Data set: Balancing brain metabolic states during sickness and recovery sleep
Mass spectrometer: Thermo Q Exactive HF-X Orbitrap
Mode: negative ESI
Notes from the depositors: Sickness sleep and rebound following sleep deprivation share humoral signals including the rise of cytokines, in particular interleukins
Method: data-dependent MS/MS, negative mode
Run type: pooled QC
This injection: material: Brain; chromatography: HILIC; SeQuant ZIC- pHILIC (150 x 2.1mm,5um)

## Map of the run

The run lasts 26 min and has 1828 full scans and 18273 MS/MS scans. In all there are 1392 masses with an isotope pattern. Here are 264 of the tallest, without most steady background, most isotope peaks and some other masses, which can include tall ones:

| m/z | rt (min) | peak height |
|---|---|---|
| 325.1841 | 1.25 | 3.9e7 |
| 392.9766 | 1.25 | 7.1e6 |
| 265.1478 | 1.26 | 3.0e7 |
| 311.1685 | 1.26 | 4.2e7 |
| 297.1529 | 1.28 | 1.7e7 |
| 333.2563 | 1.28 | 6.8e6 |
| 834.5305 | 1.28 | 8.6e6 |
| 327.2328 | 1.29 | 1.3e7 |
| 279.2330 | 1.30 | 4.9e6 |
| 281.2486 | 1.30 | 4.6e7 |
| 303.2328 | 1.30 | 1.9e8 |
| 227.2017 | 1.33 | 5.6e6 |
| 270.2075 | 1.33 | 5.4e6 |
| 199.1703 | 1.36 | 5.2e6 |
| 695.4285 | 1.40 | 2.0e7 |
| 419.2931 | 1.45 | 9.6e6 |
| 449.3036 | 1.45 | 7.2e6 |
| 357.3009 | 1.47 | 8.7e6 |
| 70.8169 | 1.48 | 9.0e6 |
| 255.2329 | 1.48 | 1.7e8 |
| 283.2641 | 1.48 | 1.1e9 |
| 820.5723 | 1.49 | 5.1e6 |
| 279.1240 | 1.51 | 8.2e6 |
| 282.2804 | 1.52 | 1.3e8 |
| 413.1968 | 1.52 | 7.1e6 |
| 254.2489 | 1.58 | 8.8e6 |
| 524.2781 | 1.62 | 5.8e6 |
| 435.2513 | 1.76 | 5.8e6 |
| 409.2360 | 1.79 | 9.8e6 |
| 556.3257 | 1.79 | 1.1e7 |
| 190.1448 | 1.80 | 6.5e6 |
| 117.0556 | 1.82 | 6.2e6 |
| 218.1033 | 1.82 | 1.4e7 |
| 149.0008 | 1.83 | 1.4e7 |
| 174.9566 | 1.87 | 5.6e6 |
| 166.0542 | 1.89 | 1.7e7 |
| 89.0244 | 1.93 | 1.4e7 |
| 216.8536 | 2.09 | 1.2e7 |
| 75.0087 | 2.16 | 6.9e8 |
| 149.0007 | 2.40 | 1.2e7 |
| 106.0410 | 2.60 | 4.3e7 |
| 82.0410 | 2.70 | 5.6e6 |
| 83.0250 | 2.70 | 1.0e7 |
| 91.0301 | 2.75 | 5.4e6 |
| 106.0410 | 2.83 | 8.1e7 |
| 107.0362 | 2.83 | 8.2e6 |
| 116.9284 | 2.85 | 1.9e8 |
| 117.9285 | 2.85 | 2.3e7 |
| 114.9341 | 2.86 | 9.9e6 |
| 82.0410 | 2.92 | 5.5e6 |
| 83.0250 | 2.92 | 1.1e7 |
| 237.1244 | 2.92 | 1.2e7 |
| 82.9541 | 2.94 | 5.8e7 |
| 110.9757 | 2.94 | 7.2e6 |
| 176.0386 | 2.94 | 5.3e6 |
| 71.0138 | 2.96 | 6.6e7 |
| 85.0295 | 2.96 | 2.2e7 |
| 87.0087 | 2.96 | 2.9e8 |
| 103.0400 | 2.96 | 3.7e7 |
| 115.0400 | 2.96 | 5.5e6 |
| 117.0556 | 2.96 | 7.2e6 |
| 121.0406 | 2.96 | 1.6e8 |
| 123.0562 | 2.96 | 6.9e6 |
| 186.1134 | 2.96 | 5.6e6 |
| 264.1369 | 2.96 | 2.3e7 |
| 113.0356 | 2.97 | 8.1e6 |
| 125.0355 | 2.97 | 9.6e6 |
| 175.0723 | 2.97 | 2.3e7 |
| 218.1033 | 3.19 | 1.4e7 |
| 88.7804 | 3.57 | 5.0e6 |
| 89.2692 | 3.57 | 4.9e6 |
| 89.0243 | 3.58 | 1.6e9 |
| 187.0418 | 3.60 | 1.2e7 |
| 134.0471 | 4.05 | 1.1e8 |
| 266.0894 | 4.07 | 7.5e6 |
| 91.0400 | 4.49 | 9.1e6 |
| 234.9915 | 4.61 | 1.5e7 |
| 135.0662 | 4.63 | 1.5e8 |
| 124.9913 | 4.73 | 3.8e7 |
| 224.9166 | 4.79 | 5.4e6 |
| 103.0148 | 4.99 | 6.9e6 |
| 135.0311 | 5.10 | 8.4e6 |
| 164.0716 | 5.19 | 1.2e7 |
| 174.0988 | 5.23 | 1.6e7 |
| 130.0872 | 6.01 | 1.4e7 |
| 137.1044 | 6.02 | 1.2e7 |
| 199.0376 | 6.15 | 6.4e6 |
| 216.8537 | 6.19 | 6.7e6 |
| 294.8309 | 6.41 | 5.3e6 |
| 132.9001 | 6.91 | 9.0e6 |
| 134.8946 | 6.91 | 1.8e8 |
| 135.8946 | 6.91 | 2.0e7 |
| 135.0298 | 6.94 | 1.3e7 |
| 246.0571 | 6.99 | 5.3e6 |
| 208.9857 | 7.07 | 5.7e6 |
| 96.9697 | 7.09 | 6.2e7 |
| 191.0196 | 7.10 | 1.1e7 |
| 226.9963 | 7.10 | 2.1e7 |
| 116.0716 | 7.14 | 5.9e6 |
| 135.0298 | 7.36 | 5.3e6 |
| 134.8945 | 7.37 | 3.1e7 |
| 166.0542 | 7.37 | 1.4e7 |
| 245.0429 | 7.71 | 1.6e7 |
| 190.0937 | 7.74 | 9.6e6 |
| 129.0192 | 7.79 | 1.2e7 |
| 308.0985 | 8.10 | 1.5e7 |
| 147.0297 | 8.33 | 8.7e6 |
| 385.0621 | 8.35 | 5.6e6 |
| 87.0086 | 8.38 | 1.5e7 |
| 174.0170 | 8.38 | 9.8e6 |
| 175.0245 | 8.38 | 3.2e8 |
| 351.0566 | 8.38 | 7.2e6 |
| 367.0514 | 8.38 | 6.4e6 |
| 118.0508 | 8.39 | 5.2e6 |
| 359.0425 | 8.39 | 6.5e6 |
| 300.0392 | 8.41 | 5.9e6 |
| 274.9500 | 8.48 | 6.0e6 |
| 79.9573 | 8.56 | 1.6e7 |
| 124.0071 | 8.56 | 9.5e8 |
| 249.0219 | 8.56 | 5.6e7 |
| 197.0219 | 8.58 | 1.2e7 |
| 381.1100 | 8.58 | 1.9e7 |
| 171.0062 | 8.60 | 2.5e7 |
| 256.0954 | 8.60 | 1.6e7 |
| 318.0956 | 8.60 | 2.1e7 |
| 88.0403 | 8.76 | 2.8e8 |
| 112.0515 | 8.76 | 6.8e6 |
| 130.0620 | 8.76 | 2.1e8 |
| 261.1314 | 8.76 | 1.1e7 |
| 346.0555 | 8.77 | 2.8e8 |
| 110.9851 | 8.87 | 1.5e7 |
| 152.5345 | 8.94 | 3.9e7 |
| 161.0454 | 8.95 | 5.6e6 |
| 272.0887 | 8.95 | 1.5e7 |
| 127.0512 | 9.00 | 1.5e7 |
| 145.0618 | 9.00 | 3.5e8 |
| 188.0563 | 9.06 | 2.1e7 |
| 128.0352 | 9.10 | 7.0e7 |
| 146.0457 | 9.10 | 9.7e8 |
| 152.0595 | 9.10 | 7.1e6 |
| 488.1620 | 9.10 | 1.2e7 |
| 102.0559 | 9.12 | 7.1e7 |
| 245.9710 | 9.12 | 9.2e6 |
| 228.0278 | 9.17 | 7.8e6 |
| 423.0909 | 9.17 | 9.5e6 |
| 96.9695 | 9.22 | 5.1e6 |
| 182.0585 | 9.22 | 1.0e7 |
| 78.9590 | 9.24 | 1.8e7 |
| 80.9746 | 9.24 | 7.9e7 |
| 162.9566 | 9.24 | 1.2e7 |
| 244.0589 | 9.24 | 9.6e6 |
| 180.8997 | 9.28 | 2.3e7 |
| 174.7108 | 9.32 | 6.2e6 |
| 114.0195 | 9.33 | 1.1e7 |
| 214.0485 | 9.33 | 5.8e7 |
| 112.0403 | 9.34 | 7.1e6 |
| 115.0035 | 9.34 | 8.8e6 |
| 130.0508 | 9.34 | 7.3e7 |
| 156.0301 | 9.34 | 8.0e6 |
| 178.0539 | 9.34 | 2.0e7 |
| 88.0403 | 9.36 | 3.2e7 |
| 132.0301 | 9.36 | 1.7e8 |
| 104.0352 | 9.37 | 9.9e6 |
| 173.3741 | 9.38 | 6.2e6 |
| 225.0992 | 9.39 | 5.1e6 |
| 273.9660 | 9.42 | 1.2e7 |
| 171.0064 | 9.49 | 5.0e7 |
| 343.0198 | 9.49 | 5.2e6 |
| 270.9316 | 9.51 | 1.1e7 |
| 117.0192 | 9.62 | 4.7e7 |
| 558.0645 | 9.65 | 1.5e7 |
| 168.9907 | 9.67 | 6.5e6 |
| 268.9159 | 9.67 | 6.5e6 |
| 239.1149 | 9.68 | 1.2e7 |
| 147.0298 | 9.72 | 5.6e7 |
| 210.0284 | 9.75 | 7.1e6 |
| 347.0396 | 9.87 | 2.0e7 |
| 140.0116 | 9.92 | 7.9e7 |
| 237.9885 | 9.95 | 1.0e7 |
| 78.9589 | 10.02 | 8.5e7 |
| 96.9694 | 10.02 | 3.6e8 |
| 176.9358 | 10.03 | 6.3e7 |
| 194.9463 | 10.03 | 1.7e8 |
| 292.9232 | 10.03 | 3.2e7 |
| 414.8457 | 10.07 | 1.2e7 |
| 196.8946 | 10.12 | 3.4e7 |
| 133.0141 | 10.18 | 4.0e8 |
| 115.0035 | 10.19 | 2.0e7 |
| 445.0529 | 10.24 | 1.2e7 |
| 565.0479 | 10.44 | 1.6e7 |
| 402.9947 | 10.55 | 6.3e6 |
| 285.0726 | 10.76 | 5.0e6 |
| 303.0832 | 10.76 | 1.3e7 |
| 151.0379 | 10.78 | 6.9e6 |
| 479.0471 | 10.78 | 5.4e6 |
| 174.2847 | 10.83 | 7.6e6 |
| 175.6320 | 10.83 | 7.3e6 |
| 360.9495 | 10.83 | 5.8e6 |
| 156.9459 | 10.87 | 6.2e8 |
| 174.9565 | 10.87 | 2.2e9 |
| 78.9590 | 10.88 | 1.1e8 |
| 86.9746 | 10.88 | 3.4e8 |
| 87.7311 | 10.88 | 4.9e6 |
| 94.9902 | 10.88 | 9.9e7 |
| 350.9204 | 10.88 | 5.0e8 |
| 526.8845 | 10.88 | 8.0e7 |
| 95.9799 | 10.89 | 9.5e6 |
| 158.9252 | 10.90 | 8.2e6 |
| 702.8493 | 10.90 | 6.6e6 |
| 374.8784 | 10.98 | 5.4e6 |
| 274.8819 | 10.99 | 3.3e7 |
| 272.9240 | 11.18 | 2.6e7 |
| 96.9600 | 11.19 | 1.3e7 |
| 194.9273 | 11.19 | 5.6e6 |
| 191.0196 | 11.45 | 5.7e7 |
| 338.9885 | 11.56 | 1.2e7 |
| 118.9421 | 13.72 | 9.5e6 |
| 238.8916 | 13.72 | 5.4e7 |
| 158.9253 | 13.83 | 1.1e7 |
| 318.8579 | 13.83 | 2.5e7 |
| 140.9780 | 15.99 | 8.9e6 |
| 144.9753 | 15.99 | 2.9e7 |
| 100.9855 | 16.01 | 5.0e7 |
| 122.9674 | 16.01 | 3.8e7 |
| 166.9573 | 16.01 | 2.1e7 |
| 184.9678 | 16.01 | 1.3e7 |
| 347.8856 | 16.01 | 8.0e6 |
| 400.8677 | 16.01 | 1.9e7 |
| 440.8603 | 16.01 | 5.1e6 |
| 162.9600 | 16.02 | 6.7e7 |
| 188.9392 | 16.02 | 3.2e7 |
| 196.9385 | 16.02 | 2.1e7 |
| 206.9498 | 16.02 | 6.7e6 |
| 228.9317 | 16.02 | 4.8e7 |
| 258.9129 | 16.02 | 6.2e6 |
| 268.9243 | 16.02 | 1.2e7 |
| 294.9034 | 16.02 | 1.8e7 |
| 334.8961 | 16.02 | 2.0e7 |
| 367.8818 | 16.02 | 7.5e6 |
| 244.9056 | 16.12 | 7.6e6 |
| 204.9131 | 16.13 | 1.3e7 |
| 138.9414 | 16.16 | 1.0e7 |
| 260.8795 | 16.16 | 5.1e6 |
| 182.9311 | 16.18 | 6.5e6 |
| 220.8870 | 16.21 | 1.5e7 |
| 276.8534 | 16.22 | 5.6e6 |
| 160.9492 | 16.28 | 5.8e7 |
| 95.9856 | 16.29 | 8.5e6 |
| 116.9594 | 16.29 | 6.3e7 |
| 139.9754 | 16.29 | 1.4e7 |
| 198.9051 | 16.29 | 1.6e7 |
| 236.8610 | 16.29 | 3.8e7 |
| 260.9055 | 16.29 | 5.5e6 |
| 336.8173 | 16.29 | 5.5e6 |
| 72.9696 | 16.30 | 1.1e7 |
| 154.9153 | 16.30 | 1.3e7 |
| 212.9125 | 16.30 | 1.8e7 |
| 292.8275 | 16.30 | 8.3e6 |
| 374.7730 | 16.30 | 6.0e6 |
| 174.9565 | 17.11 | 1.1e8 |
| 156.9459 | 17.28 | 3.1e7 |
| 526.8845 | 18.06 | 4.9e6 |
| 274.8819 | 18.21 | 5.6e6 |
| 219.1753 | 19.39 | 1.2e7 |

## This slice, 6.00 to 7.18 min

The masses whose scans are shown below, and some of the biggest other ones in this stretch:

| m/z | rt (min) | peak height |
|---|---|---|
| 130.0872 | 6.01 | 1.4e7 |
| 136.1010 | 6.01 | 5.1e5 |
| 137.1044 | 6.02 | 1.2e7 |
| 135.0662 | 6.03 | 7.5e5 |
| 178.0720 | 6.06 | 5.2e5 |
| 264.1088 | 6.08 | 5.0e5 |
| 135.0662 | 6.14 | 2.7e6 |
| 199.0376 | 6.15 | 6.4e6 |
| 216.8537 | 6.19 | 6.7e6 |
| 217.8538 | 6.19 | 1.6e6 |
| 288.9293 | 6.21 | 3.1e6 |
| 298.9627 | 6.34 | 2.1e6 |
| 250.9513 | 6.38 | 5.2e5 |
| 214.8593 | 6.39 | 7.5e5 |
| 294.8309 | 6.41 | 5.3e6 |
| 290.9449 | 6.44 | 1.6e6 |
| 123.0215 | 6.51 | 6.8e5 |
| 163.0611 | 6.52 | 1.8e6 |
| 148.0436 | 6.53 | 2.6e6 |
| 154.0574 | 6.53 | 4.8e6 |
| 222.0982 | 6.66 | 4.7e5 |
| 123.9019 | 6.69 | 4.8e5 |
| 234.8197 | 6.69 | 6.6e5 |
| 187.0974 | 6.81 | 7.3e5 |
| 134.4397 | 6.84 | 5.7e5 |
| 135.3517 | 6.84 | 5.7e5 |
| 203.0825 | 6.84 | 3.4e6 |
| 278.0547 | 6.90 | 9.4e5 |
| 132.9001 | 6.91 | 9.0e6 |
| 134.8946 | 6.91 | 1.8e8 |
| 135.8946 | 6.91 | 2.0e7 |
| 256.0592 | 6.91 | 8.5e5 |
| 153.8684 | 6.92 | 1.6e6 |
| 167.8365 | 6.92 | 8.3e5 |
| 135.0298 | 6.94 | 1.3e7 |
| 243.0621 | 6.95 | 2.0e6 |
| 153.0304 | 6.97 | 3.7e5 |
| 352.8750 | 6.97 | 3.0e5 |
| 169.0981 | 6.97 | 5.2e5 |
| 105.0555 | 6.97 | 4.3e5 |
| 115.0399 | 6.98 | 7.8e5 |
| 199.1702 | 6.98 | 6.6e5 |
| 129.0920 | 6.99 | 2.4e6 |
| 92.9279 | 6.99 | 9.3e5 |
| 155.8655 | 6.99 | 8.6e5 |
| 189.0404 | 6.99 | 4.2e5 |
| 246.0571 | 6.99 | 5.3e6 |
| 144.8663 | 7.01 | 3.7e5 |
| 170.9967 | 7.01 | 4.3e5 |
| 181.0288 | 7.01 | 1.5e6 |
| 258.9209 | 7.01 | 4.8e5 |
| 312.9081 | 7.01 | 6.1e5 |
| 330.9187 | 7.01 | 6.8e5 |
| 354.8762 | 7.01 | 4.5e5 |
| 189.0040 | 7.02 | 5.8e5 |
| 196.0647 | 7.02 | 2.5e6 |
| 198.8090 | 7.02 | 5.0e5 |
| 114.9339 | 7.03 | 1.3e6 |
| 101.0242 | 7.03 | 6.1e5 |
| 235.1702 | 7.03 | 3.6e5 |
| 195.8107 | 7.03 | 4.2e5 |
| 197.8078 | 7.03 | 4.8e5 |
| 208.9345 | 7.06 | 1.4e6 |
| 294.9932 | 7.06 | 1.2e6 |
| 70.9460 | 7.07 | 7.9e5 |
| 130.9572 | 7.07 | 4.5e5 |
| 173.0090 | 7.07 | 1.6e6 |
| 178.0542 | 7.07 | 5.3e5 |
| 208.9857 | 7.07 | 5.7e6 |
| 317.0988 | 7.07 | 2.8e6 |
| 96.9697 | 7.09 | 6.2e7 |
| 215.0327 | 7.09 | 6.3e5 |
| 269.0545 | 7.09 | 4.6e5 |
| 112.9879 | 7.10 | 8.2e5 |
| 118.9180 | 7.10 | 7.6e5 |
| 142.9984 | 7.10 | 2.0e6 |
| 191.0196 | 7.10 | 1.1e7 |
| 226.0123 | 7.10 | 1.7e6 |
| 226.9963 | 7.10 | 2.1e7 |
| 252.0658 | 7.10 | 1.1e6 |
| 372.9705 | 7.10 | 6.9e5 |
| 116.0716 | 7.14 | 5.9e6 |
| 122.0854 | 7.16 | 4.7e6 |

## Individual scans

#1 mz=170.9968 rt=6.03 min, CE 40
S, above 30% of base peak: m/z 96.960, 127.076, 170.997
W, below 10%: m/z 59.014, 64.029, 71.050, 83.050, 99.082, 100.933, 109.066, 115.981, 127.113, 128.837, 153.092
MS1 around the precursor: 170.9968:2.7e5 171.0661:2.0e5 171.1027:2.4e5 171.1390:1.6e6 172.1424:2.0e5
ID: Ion formula probably C3H7O6S-. This spectrum alone may not be enough to confirm it. (p = 0.83) The spectrum may be mixed.
Peaks:
- 170.997 = C3H7O6S- (precursor)
- 96.960 = HO4S- (C3H6O2 lost)
- 59.014 = C2H3O2-

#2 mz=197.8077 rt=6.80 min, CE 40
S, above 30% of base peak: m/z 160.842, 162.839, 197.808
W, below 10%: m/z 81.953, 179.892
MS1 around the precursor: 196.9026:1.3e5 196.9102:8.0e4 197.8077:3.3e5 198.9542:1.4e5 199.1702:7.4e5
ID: Likely inorganic or metal-containing ion. This scan alone may not settle the call. (p = 0.74)

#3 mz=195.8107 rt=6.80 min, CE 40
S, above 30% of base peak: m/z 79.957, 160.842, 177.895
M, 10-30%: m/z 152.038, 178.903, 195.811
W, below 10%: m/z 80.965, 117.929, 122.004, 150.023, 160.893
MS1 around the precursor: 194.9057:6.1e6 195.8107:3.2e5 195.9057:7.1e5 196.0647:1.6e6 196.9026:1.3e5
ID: Likely inorganic or metal-containing ion. (p = 0.80) The spectrum may be mixed.

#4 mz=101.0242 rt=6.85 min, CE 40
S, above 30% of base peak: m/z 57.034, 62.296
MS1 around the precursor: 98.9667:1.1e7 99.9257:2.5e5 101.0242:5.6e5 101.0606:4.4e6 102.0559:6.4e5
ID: The ion is C4H5O3-. This scan alone may not settle the call. (p = 0.98) The spectrum may be mixed.
Peaks:
- 57.034 = C3H5O- (CO2 lost)

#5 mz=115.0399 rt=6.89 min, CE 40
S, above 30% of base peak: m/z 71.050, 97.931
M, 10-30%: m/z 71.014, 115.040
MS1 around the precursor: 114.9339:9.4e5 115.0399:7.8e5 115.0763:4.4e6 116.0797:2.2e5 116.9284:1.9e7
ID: Ion C5H7O3-, likely [M-H]- of C5H8O3; structure open. The spectrum may be mixed.

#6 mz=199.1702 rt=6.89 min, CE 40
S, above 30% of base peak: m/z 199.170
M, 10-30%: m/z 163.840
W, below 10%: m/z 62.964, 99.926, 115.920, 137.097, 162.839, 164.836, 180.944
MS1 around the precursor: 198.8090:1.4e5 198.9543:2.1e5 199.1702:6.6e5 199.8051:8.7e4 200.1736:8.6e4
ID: Ion formula probably C12H23O2-.

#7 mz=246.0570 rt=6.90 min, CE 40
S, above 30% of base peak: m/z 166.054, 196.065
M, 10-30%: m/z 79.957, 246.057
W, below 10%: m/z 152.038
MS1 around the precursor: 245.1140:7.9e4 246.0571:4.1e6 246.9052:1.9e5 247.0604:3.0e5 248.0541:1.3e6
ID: Candidate ion formulas, none certain: C6H17NO5PS- 0.17; C7H17ClNO4S- 0.15.

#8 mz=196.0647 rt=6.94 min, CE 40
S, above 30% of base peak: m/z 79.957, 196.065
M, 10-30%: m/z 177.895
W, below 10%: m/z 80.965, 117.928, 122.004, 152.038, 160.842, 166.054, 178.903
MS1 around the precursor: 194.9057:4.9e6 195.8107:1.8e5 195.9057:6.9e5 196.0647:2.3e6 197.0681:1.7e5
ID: Likely 3-[2-hydroxyethyl(methyl)amino]propane-1-sulfonic acid, CN(CCO)CCCS(=O)(=O)O (C6H15NO4S, [M-H]-). (p = 0.74). Likely class: Organic sulfonic acids and derivatives.
Peaks:
- 196.065 = C6H14NO4S- (precursor)
- 166.054 = C5H12NO3S- (CH2O lost)
- 152.038 = C4H10NO3S- (C2H4O lost)
- 80.965 = HO3S-
Chance of each structure for C6H15NO4S [M-H]-:
- 3-[2-hydroxyethyl(methyl)amino]propane-1-sulfonic acid, CN(CCO)CCCS(=O)(=O)O 0.74
- something else 0.26

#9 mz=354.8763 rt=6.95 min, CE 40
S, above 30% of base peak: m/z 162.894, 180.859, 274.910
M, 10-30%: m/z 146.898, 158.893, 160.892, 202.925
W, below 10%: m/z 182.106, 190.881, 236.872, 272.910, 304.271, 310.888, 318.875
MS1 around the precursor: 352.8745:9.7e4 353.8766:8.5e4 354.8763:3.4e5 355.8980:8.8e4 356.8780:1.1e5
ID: Likely inorganic or metal-containing ion. (p = 0.65)

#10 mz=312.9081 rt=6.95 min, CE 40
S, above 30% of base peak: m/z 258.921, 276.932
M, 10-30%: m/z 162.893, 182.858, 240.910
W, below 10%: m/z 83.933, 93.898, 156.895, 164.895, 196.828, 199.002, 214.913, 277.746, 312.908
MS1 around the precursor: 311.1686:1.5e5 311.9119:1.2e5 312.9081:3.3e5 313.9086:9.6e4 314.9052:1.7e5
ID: Likely silver adduct ion: AgC8H4N3O2S-. (p = 0.55)

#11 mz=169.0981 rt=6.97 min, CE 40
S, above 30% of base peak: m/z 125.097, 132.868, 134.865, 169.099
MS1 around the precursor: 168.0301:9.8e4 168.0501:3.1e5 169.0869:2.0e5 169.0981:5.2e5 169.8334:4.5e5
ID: Ion formula probably C8H13N2O2-. This spectrum alone may not be enough to confirm it. Much of the strong signal is not assigned to this ion.

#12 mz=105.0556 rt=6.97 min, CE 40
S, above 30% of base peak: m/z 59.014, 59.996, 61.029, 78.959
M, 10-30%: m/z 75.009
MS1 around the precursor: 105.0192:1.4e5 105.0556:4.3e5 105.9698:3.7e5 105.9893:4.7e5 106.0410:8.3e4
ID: [M-H]- of C4H10O3; a weak lead is Diethylene glycol, OCCOCCO or something close to it. (p = 0.51).
Peaks:
- 75.009 = C2H3O3- (C2H6 lost)
- 61.029 = C2H5O2- (C2H4O lost)
- 59.014 = C2H3O2- (C2H6O lost)
Chance of each structure for C4H10O3 [M-H]-:
- Diethylene glycol, OCCOCCO 0.50
- something else 0.50

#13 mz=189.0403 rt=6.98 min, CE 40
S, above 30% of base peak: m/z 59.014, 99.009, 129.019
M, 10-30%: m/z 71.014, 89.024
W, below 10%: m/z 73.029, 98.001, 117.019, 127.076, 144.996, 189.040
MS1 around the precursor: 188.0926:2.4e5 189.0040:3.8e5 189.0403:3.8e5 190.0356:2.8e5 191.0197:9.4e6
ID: The ion is C7H9O6-. This ion alone may not settle the call. (p = 0.90).
Peaks:
- 189.040 = C7H9O6- (precursor)
- 129.019 = C5H5O4- (C2H4O2 lost)
- 117.019 = C4H5O4- (C3H4O2 lost)
- 99.009 = C4H3O3- (C3H6O3 lost)
- 89.024 = C3H5O3-
- 73.029 = C3H5O2-
- 71.014 = C3H3O2-
- 59.014 = C2H3O2-

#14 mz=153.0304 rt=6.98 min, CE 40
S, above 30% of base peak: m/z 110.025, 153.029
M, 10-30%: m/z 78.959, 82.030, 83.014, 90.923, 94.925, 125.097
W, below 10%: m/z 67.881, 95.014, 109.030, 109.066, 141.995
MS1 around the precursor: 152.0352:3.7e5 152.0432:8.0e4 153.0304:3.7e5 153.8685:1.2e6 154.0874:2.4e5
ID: Ion C6H5N2O3-, likely [M-H]- of C6H6N2O3; structure open.

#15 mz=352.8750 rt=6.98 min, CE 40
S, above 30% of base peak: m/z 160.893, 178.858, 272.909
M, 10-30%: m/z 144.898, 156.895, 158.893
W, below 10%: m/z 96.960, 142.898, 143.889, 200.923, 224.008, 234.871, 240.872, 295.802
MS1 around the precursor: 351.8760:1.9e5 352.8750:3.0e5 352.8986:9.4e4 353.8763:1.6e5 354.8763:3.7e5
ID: Likely inorganic or metal-containing ion. (p = 0.65)

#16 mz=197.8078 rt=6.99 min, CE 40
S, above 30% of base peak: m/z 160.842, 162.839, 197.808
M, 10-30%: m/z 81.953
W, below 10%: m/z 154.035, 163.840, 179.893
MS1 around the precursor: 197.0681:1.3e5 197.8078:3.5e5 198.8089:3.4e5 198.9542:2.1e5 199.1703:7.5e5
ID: Likely inorganic or metal-containing ion. This scan alone may not settle the call. (p = 0.61)

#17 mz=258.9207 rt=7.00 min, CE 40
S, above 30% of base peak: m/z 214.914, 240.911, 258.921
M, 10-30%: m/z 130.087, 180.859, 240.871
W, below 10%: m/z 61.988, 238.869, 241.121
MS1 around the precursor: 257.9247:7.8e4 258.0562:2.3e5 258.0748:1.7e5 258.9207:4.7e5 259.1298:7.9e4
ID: Likely inorganic or metal-containing ion. (p = 0.80)

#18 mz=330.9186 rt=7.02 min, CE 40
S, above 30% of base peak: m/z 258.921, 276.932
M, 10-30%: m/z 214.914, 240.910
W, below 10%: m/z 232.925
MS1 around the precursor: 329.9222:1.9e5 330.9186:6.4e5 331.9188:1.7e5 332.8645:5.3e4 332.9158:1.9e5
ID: Likely inorganic or metal-containing ion. (p = 0.80)

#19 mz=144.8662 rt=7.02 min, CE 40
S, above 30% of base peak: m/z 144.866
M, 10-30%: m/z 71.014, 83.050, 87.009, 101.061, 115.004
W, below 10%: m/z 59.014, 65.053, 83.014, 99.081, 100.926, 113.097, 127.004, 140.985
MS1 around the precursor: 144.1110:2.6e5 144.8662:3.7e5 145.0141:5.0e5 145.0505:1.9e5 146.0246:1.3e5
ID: No confident match or formula. The spectrum may be mixed.

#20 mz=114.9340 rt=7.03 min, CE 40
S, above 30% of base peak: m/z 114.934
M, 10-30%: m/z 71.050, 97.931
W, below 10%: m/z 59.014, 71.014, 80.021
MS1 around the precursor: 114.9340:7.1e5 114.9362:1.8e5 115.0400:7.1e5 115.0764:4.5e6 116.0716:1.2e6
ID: No annotation. The spectrum may be mixed.

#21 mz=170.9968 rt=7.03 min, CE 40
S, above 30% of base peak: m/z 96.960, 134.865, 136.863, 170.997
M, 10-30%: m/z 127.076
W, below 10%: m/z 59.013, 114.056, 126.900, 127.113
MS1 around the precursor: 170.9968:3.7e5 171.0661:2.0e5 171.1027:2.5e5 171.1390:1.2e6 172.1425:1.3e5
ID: The ion is C3H7O6S-. The spectrum may be mixed.

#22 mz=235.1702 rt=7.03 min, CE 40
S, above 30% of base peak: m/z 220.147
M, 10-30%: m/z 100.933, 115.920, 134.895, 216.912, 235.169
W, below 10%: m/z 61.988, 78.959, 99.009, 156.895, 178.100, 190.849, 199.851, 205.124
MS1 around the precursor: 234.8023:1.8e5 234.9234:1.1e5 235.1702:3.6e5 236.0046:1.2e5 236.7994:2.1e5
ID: Ion C15H23O2-, likely [M-H]- of C15H24O2; structure open. This scan alone may not settle the call. (p = 0.93) The spectrum may be mixed.
Peaks:
- 235.169 = C15H23O2- (precursor)
- 220.147 = C14H20O2-•
- 205.124 = C13H17O2- (C2H6 lost)
Chance of each structure for C15H24O2 [M-H]-:
- 2,6-di-tert-butyl-4-methoxyphenol, COc1cc(C(C)(C)C)c(O)c(C(C)(C)C)c1 0.21
- 2,5-Di-tert-butyl-4-methoxyphenol, COc1cc(C(C)(C)C)c(O)cc1C(C)(C)C 0.13
- 3,5-ditert-butyl-4-methoxyphenol, COc1c(C(C)(C)C)cc(O)cc1C(C)(C)C 0.03
- something else 0.63

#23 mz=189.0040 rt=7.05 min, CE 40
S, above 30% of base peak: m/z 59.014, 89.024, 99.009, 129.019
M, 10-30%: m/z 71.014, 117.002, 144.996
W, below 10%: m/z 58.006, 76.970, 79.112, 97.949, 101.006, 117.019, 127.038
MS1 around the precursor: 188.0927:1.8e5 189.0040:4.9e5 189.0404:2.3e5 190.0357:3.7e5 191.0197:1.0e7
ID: The ion is C6H5O7-. (p = 1.00).
Peaks:
- 117.019 = C4H5O4- (C2O3 lost)
- 99.009 = C4H3O3- (C2H2O4 lost)
- 89.024 = C3H5O3- (C3O4 lost)
- 71.014 = C3H3O2-
- 59.014 = C2H3O2-

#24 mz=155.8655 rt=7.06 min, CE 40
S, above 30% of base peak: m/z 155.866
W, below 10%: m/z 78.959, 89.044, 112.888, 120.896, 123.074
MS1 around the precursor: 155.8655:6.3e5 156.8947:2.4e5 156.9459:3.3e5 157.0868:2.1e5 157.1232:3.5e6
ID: Likely inorganic or metal-containing ion. (p = 0.65)

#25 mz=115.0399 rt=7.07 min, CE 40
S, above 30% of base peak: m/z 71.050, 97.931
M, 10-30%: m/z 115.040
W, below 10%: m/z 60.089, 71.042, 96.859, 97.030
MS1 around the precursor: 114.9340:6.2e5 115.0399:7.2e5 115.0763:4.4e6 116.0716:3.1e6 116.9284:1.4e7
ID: Ion C5H7O3-, likely [M-H]- of C5H8O3; structure open. The spectrum may be mixed.

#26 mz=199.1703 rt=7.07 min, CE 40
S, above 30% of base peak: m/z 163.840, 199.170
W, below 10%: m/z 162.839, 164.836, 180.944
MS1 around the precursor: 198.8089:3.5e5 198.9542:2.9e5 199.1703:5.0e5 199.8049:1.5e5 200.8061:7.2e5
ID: Ion formula probably C12H23O2-. The spectrum may be mixed.

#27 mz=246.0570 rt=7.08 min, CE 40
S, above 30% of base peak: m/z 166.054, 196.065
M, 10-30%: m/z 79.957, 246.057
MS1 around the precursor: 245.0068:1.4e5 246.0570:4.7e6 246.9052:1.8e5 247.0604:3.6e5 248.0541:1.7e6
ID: Candidate ion formulas, none certain: C7H17ClNO4S- 0.34; C6H17NO5PS- 0.14.

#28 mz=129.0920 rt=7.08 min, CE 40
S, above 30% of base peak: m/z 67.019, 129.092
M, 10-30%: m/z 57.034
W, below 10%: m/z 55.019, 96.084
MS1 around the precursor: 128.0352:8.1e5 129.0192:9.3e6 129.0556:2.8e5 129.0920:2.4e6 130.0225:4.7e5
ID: Ion C7H13O2-, likely [M-H]- of C7H14O2; structure open. (p = 0.89) The spectrum may be mixed.
Peaks:
- 129.092 = C7H13O2- (precursor)
- 67.019 = C4H3O-
- 57.034 = C3H5O- (C4H8O lost)
- 55.019 = C3H3O- (C4H10O lost)

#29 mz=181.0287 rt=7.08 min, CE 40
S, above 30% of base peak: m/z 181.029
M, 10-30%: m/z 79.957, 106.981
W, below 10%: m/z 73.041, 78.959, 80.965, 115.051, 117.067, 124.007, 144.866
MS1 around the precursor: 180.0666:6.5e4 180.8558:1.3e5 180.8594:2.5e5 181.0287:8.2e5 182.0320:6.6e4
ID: Likely 2-[(2-aminoacetyl)amino]ethanesulfonic acid, NCC(=O)NCCS(=O)(=O)O (C4H10N2O4S, [M-H]-). (p = 0.74). Likely class: Carboxylic acids and derivatives.
Peaks:
- 181.029 = C4H9N2O4S- (precursor)
- 124.007 = C2H6NO3S- taurine
- 117.067 = C4H9N2O2- (O2S lost)
- 115.051 = C4H7N2O2- (H2O2S lost)
- 106.981 = C2H3O3S- (C2H6N2O lost)
- 80.965 = HO3S-
- 73.041 = C2H5N2O-
Chance of each structure for C4H10N2O4S [M-H]-:
- 2-[(2-aminoacetyl)amino]ethanesulfonic acid, NCC(=O)NCCS(=O)(=O)O 0.74
- something else 0.26

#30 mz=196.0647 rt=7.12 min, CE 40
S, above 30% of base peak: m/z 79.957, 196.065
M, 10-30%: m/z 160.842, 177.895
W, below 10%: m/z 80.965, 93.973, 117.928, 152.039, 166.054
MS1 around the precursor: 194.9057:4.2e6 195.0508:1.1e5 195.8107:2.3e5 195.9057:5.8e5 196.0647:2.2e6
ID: Likely 3-[2-hydroxyethyl(methyl)amino]propane-1-sulfonic acid, CN(CCO)CCCS(=O)(=O)O (C6H15NO4S, [M-H]-). (p = 0.74). Likely class: Organic sulfonic acids and derivatives.
Peaks:
- 196.065 = C6H14NO4S- (precursor)
- 166.054 = C5H12NO3S- (CH2O lost)
- 152.039 = C4H10NO3S- (C2H4O lost)
- 80.965 = HO3S-
Chance of each structure for C6H15NO4S [M-H]-:
- 3-[2-hydroxyethyl(methyl)amino]propane-1-sulfonic acid, CN(CCO)CCCS(=O)(=O)O 0.74
- something else 0.26

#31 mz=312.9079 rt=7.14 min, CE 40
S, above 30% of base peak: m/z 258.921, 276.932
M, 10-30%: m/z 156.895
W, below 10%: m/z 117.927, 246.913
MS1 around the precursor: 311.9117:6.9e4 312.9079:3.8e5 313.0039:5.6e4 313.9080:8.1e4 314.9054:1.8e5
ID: Likely inorganic or metal-containing ion. (p = 0.65)

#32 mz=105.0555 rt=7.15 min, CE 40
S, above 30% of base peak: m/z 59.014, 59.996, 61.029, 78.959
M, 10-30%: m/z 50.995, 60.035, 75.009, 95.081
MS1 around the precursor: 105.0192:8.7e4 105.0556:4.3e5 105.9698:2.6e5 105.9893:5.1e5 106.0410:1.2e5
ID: [M-H]- of C4H10O3; a weak lead is Diethylene glycol, OCCOCCO or something close to it.

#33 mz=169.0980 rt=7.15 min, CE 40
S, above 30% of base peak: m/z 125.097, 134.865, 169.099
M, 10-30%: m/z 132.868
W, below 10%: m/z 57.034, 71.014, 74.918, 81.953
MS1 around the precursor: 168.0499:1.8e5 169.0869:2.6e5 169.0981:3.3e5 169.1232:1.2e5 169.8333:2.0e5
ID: The ion is C8H13N2O2-. This scan alone may not settle the call. The spectrum may be mixed.

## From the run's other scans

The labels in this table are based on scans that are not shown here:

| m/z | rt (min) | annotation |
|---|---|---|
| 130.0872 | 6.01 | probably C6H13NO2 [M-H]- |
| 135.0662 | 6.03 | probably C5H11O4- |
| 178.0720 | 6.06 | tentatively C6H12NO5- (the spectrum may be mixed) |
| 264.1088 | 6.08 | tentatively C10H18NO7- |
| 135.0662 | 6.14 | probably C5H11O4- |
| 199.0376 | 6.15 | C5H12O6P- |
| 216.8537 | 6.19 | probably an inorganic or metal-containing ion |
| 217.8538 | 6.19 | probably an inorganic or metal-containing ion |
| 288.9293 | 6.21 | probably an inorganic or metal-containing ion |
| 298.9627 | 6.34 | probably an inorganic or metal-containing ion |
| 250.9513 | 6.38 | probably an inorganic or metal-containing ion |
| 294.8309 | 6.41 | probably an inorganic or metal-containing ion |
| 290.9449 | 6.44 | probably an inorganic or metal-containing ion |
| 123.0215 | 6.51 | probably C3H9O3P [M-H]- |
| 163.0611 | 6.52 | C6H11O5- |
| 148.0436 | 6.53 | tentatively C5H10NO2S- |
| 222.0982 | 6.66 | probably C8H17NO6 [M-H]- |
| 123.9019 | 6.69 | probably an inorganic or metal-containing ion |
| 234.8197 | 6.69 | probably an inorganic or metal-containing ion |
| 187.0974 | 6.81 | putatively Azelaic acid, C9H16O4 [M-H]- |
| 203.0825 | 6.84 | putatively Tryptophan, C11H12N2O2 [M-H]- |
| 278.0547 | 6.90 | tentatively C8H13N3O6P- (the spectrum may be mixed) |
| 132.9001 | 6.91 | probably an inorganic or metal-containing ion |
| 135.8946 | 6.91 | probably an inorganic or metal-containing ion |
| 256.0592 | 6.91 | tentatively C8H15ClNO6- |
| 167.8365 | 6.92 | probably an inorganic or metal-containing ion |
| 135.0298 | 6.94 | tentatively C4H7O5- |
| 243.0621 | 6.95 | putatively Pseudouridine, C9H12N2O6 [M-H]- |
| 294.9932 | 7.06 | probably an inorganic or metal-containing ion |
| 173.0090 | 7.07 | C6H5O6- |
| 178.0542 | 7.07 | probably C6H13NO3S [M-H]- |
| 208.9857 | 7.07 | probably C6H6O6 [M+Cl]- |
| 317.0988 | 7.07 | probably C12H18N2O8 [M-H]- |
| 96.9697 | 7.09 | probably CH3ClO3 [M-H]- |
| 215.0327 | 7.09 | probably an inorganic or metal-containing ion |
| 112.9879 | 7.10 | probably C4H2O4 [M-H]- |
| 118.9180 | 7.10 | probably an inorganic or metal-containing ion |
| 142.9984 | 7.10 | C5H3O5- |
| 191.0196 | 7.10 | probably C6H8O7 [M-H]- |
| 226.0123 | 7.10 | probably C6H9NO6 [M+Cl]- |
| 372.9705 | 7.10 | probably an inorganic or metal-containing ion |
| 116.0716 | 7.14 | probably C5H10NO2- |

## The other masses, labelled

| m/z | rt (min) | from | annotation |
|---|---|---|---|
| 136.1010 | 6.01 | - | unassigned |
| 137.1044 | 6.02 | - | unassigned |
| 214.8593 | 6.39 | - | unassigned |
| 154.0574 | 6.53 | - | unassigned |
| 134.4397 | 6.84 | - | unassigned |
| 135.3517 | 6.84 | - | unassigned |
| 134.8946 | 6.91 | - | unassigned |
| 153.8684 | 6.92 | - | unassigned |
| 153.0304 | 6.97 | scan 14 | probably C6H6N2O3 [M-H]- |
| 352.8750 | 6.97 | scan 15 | probably an inorganic or metal-containing ion |
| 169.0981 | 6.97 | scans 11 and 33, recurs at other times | tentatively C8H13N2O2- (the spectrum may be mixed) (perhaps background, or a peak's tail) |
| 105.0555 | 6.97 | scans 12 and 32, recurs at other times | tentatively Diethylene glycol or an isomer, C4H10O3 [M-H]-, usually a lab contaminant (perhaps background, or a peak's tail) |
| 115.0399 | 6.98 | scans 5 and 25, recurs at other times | probably C5H8O3 [M-H]- (the spectrum may be mixed) (perhaps background, or a peak's tail) |
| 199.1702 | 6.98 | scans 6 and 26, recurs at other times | tentatively C12H23O2- (perhaps background, or a peak's tail) |
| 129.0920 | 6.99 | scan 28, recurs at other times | probably C7H14O2 [M-H]- (the spectrum may be mixed) (perhaps background, or a peak's tail) |
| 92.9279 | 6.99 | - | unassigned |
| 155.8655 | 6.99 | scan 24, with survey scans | probably an isotope peak of 153.8684 |
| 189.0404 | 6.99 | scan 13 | probably C7H9O6- |
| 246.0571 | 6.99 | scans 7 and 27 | unassigned |
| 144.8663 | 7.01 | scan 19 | unassigned |
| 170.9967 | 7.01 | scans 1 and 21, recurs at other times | tentatively C3H7O6S- (the spectrum may be mixed) (perhaps background, or a peak's tail) |
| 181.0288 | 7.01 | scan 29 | likely 2-[(2-aminoacetyl)amino]ethanesulfonic acid, C4H10N2O4S [M-H]- |
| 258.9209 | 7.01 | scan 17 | probably an inorganic or metal-containing ion |
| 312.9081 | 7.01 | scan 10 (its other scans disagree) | probably a silver adduct ion |
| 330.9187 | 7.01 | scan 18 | probably an inorganic or metal-containing ion |
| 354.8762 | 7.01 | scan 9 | probably an inorganic or metal-containing ion |
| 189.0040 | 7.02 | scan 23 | C6H5O7- |
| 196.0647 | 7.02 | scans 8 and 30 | likely 3-[2-hydroxyethyl(methyl)amino]propane-1-sulfonic acid, C6H15NO4S [M-H]- |
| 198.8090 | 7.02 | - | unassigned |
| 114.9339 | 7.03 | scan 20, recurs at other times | unassigned (perhaps background, or a peak's tail) |
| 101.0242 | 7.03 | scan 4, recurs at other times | probably C4H5O3- (the spectrum may be mixed) (perhaps background, or a peak's tail) |
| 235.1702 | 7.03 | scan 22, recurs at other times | probably C15H24O2 [M-H]- (the spectrum may be mixed) (perhaps background, or a peak's tail) |
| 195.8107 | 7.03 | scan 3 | probably an inorganic or metal-containing ion |
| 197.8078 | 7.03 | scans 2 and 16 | probably an inorganic or metal-containing ion |
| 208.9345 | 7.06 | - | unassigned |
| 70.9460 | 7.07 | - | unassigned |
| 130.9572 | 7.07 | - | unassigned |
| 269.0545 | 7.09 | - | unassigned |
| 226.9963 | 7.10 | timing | probably [M+Cl]- of the molecule that gives 191.0196 (C6H8O7) |
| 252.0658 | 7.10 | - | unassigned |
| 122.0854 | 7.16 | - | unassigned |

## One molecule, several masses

- At 7.10 min, 2 masses probably come from one molecule, C6H8O7: 191.0196 [M-H]- and 226.9963 [M+Cl]-.